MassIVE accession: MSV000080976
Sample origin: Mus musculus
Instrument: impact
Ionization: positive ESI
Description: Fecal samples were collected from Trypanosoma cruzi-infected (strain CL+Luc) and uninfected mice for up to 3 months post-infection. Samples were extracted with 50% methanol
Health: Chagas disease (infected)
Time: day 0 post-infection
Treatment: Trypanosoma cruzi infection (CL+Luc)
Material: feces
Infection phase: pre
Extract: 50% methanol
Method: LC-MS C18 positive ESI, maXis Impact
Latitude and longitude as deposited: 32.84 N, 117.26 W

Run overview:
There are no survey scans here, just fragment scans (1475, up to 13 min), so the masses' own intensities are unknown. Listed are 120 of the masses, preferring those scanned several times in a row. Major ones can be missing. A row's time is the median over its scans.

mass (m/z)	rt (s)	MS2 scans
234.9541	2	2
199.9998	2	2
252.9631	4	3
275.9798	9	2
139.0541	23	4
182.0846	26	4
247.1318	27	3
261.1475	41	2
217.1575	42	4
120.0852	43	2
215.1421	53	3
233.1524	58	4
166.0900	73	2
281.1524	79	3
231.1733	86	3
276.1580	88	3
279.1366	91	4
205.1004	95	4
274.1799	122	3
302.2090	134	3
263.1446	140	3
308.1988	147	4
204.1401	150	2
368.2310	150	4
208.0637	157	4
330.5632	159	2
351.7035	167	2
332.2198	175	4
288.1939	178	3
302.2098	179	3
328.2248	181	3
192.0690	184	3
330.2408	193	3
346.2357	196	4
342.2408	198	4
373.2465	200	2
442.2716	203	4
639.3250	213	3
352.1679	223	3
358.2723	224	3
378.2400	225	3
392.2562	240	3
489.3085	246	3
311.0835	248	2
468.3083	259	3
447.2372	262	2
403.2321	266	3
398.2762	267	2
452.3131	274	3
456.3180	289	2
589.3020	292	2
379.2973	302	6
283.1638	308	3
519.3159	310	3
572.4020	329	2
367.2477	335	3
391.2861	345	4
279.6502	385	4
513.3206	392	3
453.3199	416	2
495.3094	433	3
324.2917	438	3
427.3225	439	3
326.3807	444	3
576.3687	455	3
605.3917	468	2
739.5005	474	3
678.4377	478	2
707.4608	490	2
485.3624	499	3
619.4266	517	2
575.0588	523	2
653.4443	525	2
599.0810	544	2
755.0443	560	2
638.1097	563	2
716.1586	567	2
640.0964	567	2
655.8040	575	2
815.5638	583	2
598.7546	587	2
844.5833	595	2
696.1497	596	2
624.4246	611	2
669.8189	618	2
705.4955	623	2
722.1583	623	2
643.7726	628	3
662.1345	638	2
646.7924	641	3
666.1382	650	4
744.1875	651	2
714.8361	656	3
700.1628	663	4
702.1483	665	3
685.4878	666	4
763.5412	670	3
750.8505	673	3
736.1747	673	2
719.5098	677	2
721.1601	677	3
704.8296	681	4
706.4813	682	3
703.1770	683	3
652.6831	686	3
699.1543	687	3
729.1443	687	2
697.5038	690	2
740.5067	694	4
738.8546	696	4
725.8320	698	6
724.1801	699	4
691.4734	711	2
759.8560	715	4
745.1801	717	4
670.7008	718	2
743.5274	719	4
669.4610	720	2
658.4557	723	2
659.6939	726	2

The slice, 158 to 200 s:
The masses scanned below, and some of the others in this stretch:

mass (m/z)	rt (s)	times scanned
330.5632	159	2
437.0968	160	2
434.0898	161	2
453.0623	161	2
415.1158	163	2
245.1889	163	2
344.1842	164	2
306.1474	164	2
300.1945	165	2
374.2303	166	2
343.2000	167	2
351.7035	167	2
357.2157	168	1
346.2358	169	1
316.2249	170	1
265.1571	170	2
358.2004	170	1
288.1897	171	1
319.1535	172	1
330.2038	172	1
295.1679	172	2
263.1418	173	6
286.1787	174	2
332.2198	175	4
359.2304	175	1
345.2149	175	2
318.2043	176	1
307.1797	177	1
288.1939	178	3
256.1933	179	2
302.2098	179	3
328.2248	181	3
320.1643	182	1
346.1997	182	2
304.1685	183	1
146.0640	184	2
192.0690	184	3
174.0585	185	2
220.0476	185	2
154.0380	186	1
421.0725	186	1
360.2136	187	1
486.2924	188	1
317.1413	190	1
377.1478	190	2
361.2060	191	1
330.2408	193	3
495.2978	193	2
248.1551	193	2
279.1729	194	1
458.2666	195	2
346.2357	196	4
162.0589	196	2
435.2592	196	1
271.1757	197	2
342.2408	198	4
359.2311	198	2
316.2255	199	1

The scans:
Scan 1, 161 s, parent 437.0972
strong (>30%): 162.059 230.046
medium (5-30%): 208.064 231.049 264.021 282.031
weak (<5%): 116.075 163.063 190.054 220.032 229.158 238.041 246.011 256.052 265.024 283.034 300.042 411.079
Tentative composition C20H18N2NaO8+.
Fragment ions:
208.064 C10H10NO4+

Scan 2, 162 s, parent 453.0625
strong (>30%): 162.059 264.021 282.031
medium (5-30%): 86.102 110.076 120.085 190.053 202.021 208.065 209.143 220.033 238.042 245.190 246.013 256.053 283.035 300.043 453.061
Tentative formulas, best first: C18H17N2O10S+, score 0.19.

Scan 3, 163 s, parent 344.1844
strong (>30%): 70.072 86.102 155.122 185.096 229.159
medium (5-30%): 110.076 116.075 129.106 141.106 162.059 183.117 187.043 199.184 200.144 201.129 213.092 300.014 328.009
Tentative composition C15H26N3O6+. The call may need more than this one scan. Some main peaks are unassigned, so the spectrum may be mixed.

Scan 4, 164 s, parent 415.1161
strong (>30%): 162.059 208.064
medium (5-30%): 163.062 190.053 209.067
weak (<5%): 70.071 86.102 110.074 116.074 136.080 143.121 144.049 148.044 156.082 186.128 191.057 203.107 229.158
Composition C20H19N2O8+; not identified further. Some main peaks are unassigned, so the spectrum may be mixed.

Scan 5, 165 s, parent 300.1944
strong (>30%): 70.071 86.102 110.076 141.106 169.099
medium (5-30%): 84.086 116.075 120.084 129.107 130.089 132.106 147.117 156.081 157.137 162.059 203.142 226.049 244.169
Tentative composition C14H26N3O4+. A better scan would help confirm this. Some main peaks are unassigned, so the spectrum may be mixed.

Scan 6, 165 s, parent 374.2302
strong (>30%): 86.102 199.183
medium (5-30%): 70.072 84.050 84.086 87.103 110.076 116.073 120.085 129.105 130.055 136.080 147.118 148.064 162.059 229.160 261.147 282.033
Tentative composition C17H32N3O6+. A better scan would help confirm this.

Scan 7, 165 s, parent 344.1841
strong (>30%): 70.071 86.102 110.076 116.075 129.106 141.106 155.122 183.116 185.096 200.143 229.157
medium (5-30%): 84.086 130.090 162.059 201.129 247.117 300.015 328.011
Mass differences fit C8H13NO5 to 141.106.

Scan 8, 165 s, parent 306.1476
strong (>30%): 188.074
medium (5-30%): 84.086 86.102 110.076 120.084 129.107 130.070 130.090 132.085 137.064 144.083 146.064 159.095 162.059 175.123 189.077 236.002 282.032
Unknown.

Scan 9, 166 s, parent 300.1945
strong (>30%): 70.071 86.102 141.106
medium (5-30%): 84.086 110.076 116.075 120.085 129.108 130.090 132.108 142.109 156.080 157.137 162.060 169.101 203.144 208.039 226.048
Tentative composition C14H26N3O4+. A better scan would help confirm this. Some main peaks are unassigned, so the spectrum may be mixed.

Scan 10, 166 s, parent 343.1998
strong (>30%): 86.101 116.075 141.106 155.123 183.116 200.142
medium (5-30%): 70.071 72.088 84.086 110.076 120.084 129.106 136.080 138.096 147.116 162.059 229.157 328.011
No annotation.

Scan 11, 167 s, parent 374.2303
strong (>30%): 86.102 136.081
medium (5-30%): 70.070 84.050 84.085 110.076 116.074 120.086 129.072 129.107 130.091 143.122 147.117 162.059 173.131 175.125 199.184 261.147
Tentative composition C17H32N3O6+. A better scan would help confirm this. Some main peaks are unassigned, so the spectrum may be mixed.

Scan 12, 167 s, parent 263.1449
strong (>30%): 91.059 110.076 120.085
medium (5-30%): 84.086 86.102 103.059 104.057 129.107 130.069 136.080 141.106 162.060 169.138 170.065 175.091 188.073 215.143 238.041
Mass differences fit CH4S to 215.143.

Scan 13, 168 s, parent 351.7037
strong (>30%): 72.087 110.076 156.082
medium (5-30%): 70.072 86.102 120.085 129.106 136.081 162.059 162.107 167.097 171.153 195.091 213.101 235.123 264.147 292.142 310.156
No confident match or formula.

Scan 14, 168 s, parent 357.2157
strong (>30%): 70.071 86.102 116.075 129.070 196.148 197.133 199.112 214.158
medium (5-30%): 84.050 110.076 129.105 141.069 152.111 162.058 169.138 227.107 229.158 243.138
Tentative composition C16H29N4O5+. The call may need more than this one scan.

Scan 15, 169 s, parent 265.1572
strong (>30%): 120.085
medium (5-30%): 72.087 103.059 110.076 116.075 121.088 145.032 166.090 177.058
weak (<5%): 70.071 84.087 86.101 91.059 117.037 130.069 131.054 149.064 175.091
Ion C14H21N2O3+, likely [M+H]+ of C14H20N2O3; structure open. Some main peaks are unassigned, so the spectrum may be mixed.

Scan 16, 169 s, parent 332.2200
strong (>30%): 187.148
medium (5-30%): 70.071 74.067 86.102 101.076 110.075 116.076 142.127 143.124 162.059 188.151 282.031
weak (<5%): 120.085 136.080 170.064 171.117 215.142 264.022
Composition C15H30N3O5+; not identified further. A better scan would help confirm this.

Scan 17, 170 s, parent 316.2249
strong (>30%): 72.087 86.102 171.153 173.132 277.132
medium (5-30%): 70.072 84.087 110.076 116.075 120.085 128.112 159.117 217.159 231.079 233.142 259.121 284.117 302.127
Tentative composition C15H30N3O4+. A better scan would help confirm this. Some main peaks are unassigned, so the spectrum may be mixed.

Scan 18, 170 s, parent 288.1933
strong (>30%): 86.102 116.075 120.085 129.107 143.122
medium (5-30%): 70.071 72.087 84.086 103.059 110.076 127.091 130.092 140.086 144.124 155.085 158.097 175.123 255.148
Tentative composition C13H26N3O4+. A better scan would help confirm this. Some main peaks are unassigned, so the spectrum may be mixed.

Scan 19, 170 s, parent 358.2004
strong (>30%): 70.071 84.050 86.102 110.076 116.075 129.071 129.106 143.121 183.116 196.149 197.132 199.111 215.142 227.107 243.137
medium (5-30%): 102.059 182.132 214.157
Tentative composition C16H28N3O6+. A better scan would help confirm this. Some main peaks are unassigned, so the spectrum may be mixed.

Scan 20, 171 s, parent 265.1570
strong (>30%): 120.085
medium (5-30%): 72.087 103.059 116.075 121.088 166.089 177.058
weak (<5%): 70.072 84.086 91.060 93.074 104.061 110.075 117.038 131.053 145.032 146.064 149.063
Ion C14H21N2O3+, likely [M+H]+ of C14H20N2O3; structure open. Some main peaks are unassigned, so the spectrum may be mixed.

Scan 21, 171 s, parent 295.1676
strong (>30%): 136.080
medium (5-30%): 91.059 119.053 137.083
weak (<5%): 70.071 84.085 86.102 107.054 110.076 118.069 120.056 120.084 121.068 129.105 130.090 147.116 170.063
Tentative composition C15H23N2O4+. A better scan would help confirm this. Some main peaks are unassigned, so the spectrum may be mixed.

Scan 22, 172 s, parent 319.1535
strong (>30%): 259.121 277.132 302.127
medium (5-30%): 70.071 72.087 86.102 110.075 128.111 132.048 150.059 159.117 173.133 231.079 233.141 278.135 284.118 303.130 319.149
Tentative composition C18H23O5+. The call may need more than this one scan. Some main peaks are unassigned, so the spectrum may be mixed.

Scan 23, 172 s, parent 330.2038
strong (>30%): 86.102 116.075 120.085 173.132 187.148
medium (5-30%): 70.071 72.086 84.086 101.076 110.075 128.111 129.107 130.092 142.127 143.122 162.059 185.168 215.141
Tentative composition C15H28N3O5+. A better scan would help confirm this. Some main peaks are unassigned, so the spectrum may be mixed.

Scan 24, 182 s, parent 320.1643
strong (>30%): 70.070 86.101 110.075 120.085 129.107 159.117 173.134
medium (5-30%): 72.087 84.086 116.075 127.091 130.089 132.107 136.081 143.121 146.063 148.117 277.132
Composition C13H26N3O4S+; not identified further. A better scan would help confirm this.

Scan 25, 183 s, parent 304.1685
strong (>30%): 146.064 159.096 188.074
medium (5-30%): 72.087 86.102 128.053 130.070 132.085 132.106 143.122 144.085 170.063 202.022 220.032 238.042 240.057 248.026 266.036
Composition C16H22N3O3+; not identified further. A better scan would help confirm this. Some main peaks are unassigned, so the spectrum may be mixed.

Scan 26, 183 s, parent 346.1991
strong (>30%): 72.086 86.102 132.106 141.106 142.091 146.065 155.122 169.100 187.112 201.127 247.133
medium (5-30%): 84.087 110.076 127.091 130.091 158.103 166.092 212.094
Tentative composition C15H28N3O6+. A better scan would help confirm this. Some main peaks are unassigned, so the spectrum may be mixed.

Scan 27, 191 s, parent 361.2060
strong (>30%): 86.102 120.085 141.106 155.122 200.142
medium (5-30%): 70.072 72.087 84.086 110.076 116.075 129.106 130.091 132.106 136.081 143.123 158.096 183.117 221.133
No annotation.

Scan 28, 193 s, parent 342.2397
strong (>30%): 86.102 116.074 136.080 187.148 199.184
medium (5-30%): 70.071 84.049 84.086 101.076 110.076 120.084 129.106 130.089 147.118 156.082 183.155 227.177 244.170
Tentative composition C17H32N3O4+. Some main peaks are unassigned, so the spectrum may be mixed.

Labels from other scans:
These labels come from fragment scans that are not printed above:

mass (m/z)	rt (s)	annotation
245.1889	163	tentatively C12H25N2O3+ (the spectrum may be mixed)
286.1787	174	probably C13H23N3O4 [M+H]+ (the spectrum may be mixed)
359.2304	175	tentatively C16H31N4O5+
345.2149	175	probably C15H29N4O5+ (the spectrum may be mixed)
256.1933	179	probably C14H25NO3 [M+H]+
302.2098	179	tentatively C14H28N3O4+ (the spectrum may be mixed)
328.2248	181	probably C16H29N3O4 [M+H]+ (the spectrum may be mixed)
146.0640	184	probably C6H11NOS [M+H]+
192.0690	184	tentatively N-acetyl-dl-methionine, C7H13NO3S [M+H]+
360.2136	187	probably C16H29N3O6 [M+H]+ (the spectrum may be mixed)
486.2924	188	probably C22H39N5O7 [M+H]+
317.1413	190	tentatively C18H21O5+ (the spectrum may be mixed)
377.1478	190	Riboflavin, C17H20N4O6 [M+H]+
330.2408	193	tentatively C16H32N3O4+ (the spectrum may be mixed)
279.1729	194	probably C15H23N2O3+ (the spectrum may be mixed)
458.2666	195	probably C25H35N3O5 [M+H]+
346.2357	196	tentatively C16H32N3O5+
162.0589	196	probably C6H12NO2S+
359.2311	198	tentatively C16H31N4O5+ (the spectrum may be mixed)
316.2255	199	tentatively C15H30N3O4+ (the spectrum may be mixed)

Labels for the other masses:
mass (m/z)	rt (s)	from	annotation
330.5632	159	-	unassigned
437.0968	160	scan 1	tentatively C20H18N2NaO8+
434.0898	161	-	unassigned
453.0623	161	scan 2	unassigned
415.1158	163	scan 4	probably C20H19N2O8+ (the spectrum may be mixed)
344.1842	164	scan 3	tentatively C15H26N3O6+ (the spectrum may be mixed)
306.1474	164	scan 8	unassigned
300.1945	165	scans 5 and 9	tentatively C14H26N3O4+ (the spectrum may be mixed)
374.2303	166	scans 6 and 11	tentatively C17H32N3O6+
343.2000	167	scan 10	unassigned
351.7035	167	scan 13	unassigned
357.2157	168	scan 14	tentatively C16H29N4O5+
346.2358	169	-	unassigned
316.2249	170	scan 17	tentatively C15H30N3O4+ (the spectrum may be mixed)
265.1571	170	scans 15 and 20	probably C14H20N2O3 [M+H]+ (the spectrum may be mixed)
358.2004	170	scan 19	tentatively C16H28N3O6+ (the spectrum may be mixed)
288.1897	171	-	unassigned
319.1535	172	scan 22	tentatively C18H23O5+ (the spectrum may be mixed)
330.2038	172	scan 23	tentatively C15H28N3O5+ (the spectrum may be mixed)
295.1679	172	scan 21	tentatively C15H23N2O4+ (the spectrum may be mixed)
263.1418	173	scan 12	unassigned
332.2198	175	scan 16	probably C15H30N3O5+
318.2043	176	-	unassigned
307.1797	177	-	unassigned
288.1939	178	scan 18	tentatively C13H26N3O4+ (the spectrum may be mixed)
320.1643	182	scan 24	probably C13H26N3O4S+
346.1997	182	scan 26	tentatively C15H28N3O6+ (the spectrum may be mixed)
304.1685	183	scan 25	probably C16H22N3O3+ (the spectrum may be mixed)
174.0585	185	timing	probably [M+H-H2O]+ of the molecule that gives 192.0690 (tentatively N-acetyl-dl-methionine)
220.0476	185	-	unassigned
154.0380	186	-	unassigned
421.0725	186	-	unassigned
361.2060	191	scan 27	unassigned
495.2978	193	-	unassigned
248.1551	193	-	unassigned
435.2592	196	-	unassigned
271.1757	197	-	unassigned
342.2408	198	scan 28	tentatively C17H32N3O4+ (the spectrum may be mixed)

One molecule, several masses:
- At 184 s, 2 masses probably come from one molecule, tentatively N-acetyl-dl-methionine (C7H13NO3S): 192.0690 [M+H]+ and 174.0585 [M+H-H2O]+.